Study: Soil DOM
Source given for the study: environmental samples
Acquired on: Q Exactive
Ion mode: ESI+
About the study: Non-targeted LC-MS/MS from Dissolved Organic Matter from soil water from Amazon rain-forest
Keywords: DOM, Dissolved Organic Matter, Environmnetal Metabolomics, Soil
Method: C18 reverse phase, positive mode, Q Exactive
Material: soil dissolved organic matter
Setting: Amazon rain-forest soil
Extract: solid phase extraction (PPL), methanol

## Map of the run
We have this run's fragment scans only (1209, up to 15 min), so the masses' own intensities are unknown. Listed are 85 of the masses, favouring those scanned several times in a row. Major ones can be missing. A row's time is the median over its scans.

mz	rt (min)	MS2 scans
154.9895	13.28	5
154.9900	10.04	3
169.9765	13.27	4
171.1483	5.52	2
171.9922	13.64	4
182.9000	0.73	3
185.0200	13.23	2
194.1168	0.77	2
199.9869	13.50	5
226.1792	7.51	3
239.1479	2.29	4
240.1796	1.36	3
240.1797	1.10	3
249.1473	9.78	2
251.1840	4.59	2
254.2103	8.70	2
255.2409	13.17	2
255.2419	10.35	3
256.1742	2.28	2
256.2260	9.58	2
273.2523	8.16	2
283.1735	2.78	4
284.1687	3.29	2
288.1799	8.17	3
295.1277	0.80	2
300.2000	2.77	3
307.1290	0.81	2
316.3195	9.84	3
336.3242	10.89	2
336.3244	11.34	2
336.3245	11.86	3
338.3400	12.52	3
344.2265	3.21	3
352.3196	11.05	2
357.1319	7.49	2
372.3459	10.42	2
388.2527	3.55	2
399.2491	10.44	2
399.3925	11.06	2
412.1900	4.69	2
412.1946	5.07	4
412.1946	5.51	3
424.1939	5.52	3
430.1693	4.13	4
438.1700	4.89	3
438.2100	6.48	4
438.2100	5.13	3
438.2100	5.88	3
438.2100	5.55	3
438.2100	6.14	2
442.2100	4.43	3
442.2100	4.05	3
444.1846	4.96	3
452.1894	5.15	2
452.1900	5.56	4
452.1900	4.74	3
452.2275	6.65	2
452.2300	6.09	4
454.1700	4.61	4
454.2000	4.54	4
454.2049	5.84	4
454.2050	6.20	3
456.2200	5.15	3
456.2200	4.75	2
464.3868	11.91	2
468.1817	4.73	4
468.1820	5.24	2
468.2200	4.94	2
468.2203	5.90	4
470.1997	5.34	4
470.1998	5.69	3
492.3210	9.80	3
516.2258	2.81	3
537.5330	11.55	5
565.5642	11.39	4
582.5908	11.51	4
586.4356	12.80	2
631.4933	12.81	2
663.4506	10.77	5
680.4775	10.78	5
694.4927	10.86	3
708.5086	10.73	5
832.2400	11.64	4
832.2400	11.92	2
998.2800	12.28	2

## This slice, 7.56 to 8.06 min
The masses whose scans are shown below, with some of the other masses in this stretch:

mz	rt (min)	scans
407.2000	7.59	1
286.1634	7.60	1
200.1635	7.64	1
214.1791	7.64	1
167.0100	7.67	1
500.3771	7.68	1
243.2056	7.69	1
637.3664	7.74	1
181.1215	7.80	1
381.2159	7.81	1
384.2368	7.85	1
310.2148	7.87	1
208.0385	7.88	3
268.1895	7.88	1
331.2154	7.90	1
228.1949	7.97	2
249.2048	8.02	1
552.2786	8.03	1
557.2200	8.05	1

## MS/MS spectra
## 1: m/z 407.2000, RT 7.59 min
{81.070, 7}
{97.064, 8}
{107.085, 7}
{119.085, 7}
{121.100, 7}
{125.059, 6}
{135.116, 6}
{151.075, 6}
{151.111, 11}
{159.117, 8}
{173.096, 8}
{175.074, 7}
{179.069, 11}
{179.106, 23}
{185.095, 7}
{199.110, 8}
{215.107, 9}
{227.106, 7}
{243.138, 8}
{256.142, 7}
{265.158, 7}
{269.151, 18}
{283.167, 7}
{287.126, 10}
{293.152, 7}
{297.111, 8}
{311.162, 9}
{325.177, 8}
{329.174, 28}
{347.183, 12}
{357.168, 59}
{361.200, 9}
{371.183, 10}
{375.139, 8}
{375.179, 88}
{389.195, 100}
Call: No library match. No confident formula. Low-mass fragments fit 159.117 C12H15+, 151.111 C10H15O+, 135.116 C10H15+, 125.059 C7H9O2+, 121.100 C9H13+, 119.085 C9H11+, 107.085 C8H11+, 97.064 C6H9O+, 81.070 C6H9+.

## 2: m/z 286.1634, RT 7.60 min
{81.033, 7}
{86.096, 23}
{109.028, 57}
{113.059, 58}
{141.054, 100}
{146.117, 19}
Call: Ion C14H24NO5+, likely [M+H]+ of C14H23NO5; structure open. Estimated probability 0.95.
Assigned peaks: 81.033: C5H5O+; 86.096: C5H12N+; 109.028: C6H5O2+; 113.059: C6H9O2+; 141.054: C7H9O3+; 146.117: C7H16NO2+

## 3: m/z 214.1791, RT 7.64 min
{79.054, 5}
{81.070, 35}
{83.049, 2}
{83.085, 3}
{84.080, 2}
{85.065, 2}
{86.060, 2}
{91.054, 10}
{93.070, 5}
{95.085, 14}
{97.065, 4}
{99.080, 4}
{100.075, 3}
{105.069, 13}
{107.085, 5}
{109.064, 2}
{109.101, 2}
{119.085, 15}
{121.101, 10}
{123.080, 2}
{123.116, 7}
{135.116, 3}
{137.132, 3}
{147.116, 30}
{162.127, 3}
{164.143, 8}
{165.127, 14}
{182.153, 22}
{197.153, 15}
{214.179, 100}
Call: Ion formula C12H24NO2+; adduct and structure open. Estimated probability 1.00.
Assigned peaks: 79.054: C6H7+; 81.070: C6H9+; 83.049: C5H7O+; 83.085: C6H11+; 84.080: C5H10N+; 85.065: C5H9O+; 86.060: C4H8NO+; 91.054: C7H7+; 93.070: C7H9+; 95.085: C7H11+; 97.065: C6H9O+; 99.080: C6H11O+; 100.075: C5H10NO+; 105.069: C8H9+; 107.085: C8H11+; 109.064: C7H9O+; 109.101: C8H13+; 119.085: C9H11+; 121.101: C9H13+; 123.116: C9H15+ (C3H9NO2 lost); 135.116: C10H15+; 137.132: C10H17+ (C2H7NO2 lost); 147.116: C11H15+; 162.127: C11H16N+; 164.143: C11H18N+; 165.127: C11H17O+; 182.153: C11H20NO+ (CH4O lost); 197.153: C12H21O2+ (NH3 lost); 214.179: C12H24NO2+ precursor

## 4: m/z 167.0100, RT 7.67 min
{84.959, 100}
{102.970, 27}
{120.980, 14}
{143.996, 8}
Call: Reads as calcium adduct ion (CaC3H8N2O2Na+). Estimated probability 0.86.

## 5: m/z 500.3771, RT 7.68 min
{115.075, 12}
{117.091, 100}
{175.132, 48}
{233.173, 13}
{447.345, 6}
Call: Likely PPG (8), CC(O)COC(C)COC(C)COC(C)COC(C)COC(C)COC(C)COC(C)CO (C24H50O9, [M+NH4]+). Estimated probability 0.75. Class: Organooxygen compounds.
Chance of each structure for C24H50O9 [M+NH4]+: PPG (8), CC(O)COC(C)COC(C)COC(C)COC(C)COC(C)COC(C)COC(C)CO 0.75; OCCCOCCCOCCCOCCCOCCCOCCCOCCCOCCCO 0.05; CC(O)COC(C)COC(C)COC(C)COCC(C)OCC(C)OCC(C)OCC(C)O 0.04; not listed 0.16
Assigned peaks: 115.075: C6H11O2+; 117.091: C6H13O2+; 175.132: C9H19O3+; 233.173: C12H25O4+

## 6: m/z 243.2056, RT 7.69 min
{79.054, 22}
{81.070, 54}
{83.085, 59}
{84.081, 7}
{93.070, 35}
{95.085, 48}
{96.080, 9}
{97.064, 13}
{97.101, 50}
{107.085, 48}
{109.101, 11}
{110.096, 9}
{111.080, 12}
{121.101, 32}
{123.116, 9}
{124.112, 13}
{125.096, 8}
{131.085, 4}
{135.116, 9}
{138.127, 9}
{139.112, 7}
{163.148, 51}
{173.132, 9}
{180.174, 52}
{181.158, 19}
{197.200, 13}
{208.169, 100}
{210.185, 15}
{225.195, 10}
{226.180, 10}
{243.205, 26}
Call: Ion C13H27N2O2+, likely [M+NH4]+ of C13H23NO2; structure open. Estimated probability 0.70.
Chance of each structure for C13H23NO2 [M+NH4]+: 12-cyanododecanoic acid, N#CCCCCCCCCCCCC(=O)O 0.32; not listed 0.68
Assigned peaks: 79.054: C6H7+; 81.070: C6H9+; 83.085: C6H11+; 84.081: C5H10N+; 93.070: C7H9+; 95.085: C7H11+; 96.080: C6H10N+; 97.064: C6H9O+; 97.101: C7H13+; 107.085: C8H11+; 109.101: C8H13+; 110.096: C7H12N+; 111.080: C7H11O+; 121.101: C9H13+; 123.116: C9H15+; 124.112: C8H14N+; 125.096: C8H13O+; 131.085: C10H11+; 135.116: C10H15+; 138.127: C9H16N+; 139.112: C9H15O+; 163.148: C12H19+; 180.174: C12H22N+ (CH5NO2 lost); 181.158: C12H21O+ (CH6N2O lost); 197.200: C12H25N2+ (CH2O2 lost); 208.169: C13H22NO+ (H2O + NH3 lost); 225.195: C13H25N2O+ (H2O lost); 243.205: C13H27N2O2+ precursor

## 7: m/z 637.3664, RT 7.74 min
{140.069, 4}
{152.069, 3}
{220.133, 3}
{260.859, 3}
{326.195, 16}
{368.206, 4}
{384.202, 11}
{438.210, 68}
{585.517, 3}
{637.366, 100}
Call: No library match. Ranked ion formulas (unconfirmed): C33H53N2O10+ 0.30.

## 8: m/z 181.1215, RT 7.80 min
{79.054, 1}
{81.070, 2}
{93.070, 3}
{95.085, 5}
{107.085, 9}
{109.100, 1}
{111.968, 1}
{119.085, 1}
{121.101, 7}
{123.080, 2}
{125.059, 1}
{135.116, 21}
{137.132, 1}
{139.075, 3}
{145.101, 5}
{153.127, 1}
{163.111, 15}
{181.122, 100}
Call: [M+H]+ of Dihydroactinidiolide (C11H16O2); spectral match. CC1(C)CCCC2(C)OC(=O)C=C12.
Assigned peaks: 81.070: C6H9+; 93.070: C7H9+ (C4H8O2 lost); 95.085: C7H11+ (C4H6O2 lost); 107.085: C8H11+ (C3H6O2 lost); 109.100: C8H13+ (C3H4O2 lost); 119.085: C9H11+ (C2H6O2 lost); 121.101: C9H13+ (C2H4O2 lost); 123.080: C8H11O+ (C3H6O lost); 125.059: C7H9O2+ (C4H8 lost); 135.116: C10H15+ (CH2O2 lost); 137.132: C10H17+ (CO2 lost); 139.075: C8H11O2+ (C3H6 lost); 145.101: C11H13+ (2 H2O lost); 153.127: C10H17O+ (CO lost); 163.111: C11H15O+ (H2O lost); 181.122: C11H17O2+ precursor

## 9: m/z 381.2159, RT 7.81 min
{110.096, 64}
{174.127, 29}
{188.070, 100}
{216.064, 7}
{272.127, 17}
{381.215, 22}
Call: Tentative composition C23H29N2O3+. Estimated probability 0.75.
Assigned peaks: 110.096: C7H12N+; 174.127: C12H16N+; 188.070: C11H10NO2+; 216.064: C12H10NO3+; 272.127: C16H18NO3+; 381.215: C23H29N2O3+ precursor

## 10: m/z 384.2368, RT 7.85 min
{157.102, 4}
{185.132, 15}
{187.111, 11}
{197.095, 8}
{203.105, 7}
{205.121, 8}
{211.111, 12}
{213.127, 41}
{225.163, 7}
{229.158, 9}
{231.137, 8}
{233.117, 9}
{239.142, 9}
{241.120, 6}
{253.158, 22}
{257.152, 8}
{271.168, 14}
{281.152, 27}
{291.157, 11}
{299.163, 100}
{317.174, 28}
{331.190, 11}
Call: Ion C20H34NO6+, likely [M+NH4]+ of C20H30O6; structure open. Estimated probability 0.83.
Assigned peaks: 185.132: C14H17+; 187.111: C13H15O+; 197.095: C14H13O+; 203.105: C13H15O2+; 205.121: C13H17O2+; 211.111: C15H15O+; 225.163: C17H21+; 239.142: C17H19O+; 253.158: C18H21O+; 257.152: C17H21O2+; 271.168: C18H23O2+; 281.152: C19H21O2+; 291.157: C17H23O4+; 299.163: C19H23O3+; 317.174: C19H25O4+; 331.190: C20H27O4+ (2 H2O + NH3 lost)

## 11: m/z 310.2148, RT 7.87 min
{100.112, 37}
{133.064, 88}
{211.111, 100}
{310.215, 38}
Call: Ion C21H28NO+, likely [M+H]+ of C21H27NO; structure open. Estimated probability 0.95.
Assigned peaks: 100.112: C6H14N+; 133.064: C9H9O+; 211.111: C15H15O+ (C6H13N lost); 310.215: C21H28NO+ precursor

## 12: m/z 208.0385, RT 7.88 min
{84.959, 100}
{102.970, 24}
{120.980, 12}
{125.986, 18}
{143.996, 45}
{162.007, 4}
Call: Reads as calcium adduct ion (CaC7H10N3O2+). Estimated probability 0.80.

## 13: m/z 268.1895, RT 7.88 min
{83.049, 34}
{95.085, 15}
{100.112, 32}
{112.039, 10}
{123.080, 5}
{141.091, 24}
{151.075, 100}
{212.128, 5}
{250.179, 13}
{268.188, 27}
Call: Ion formula C15H26NO3+; adduct and structure open. Estimated probability 0.99.
Assigned peaks: 83.049: C5H7O+; 95.085: C7H11+; 100.112: C6H14N+; 112.039: C5H6NO2+; 123.080: C8H11O+; 141.091: C8H13O2+; 151.075: C9H11O2+; 212.128: C11H18NO3+ (C4H8 lost); 250.179: C15H24NO2+ (H2O lost); 268.188: C15H26NO3+ precursor

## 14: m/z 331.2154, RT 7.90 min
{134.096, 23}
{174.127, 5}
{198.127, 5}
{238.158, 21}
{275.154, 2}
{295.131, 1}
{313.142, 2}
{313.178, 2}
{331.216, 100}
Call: Ion C23H27N2+, likely [M+H]+ of C23H26N2; structure open. Estimated probability 0.87.
Assigned peaks: 134.096: C9H12N+; 174.127: C12H16N+; 198.127: C14H16N+; 238.158: C17H20N+ (C6H7N lost); 275.154: C19H19N2+ (C4H8 lost); 331.216: C23H27N2+ precursor

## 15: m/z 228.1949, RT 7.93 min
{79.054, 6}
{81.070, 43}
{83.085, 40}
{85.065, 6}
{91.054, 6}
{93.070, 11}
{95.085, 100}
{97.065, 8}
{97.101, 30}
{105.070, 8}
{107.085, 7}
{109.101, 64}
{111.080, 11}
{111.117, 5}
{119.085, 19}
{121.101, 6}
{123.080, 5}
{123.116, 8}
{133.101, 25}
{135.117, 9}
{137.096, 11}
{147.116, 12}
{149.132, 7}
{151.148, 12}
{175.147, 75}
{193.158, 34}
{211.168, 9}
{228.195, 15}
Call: Ion formula C13H26NO2+; adduct and structure open. Estimated probability 1.00.
Assigned peaks: 79.054: C6H7+; 81.070: C6H9+; 83.085: C6H11+; 85.065: C5H9O+; 91.054: C7H7+; 93.070: C7H9+; 95.085: C7H11+; 97.065: C6H9O+; 97.101: C7H13+; 105.070: C8H9+; 107.085: C8H11+; 109.101: C8H13+; 111.080: C7H11O+; 111.117: C8H15+; 119.085: C9H11+; 121.101: C9H13+; 123.080: C8H11O+; 123.116: C9H15+; 133.101: C10H13+; 135.117: C10H15+; 147.116: C11H15+; 149.132: C11H17+; 151.148: C11H19+ (C2H7NO2 lost); 175.147: C13H19+ (2 H2O + NH3 lost); 193.158: C13H21O+ (H2O + NH3 lost); 211.168: C13H23O2+ (NH3 lost); 228.195: C13H26NO2+ precursor

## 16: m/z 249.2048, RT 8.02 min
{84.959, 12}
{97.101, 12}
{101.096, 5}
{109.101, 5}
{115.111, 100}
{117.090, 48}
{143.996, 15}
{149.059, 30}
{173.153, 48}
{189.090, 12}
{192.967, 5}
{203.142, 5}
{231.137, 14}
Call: Ion C13H29O4+, likely [M+H]+ of C13H28O4; structure open. Estimated probability 0.93. Class: Organooxygen compounds.
Assigned peaks: 97.101: C7H13+; 101.096: C6H13O+; 109.101: C8H13+; 115.111: C7H15O+; 117.090: C6H13O2+; 173.153: C10H21O2+ (C3H8O2 lost)

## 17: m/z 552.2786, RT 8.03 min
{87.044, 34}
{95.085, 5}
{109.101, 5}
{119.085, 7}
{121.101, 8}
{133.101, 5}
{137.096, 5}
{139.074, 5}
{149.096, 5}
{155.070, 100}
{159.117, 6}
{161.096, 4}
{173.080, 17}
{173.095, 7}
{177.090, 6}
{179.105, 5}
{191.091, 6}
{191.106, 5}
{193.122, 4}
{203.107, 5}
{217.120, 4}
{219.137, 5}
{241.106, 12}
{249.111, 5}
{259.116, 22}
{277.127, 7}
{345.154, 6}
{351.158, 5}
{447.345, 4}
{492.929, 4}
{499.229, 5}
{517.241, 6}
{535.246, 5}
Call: Tentative composition C28H42NO10+. Estimated probability 0.60.
Assigned peaks: 87.044: C4H7O2+; 95.085: C7H11+; 109.101: C8H13+; 119.085: C9H11+; 121.101: C9H13+; 133.101: C10H13+; 137.096: C9H13O+; 139.074: C8H11O2+; 149.096: C10H13O+; 155.070: C8H11O3+; 159.117: C12H15+; 161.096: C11H13O+; 173.080: C8H13O4+; 173.095: C12H13O+; 177.090: C11H13O2+; 179.105: C11H15O2+; 191.091: C8H15O5+; 191.106: C12H15O2+; 193.122: C12H17O2+; 219.137: C14H19O2+; 241.106: C12H17O5+; 249.111: C14H17O4+; 259.116: C12H19O6+; 277.127: C12H21O7+; 345.154: C16H25O8+; 499.229: C28H35O8+ (2 H2O + NH3 lost); 517.241: C28H37O9+ (H2O + NH3 lost)

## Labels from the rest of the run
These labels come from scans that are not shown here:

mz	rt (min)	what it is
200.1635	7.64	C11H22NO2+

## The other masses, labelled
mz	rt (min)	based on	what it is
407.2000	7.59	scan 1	unknown
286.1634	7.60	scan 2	probably C14H23NO5 [M+H]+
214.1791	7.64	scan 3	C12H24NO2+
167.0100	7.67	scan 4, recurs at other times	probably a calcium adduct ion (perhaps background, or a peak's tail)
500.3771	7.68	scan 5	likely PPG (8), C24H50O9 [M+NH4]+, usually a lab contaminant
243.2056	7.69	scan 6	probably C13H23NO2 [M+NH4]+
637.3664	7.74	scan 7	unknown
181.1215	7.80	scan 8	putatively Dihydroactinidiolide, C11H16O2 [M+H]+
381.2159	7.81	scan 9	tentatively C23H29N2O3+
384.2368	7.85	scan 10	probably C20H30O6 [M+NH4]+
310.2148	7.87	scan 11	probably C21H27NO [M+H]+
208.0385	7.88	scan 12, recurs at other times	probably a calcium adduct ion (perhaps background, or a peak's tail)
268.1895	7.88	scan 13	C15H26NO3+
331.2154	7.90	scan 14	probably C23H26N2 [M+H]+
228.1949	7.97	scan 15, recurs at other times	C13H26NO2+ (perhaps background, or a peak's tail)
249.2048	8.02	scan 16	probably C13H28O4 [M+H]+
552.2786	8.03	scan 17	tentatively C28H42NO10+
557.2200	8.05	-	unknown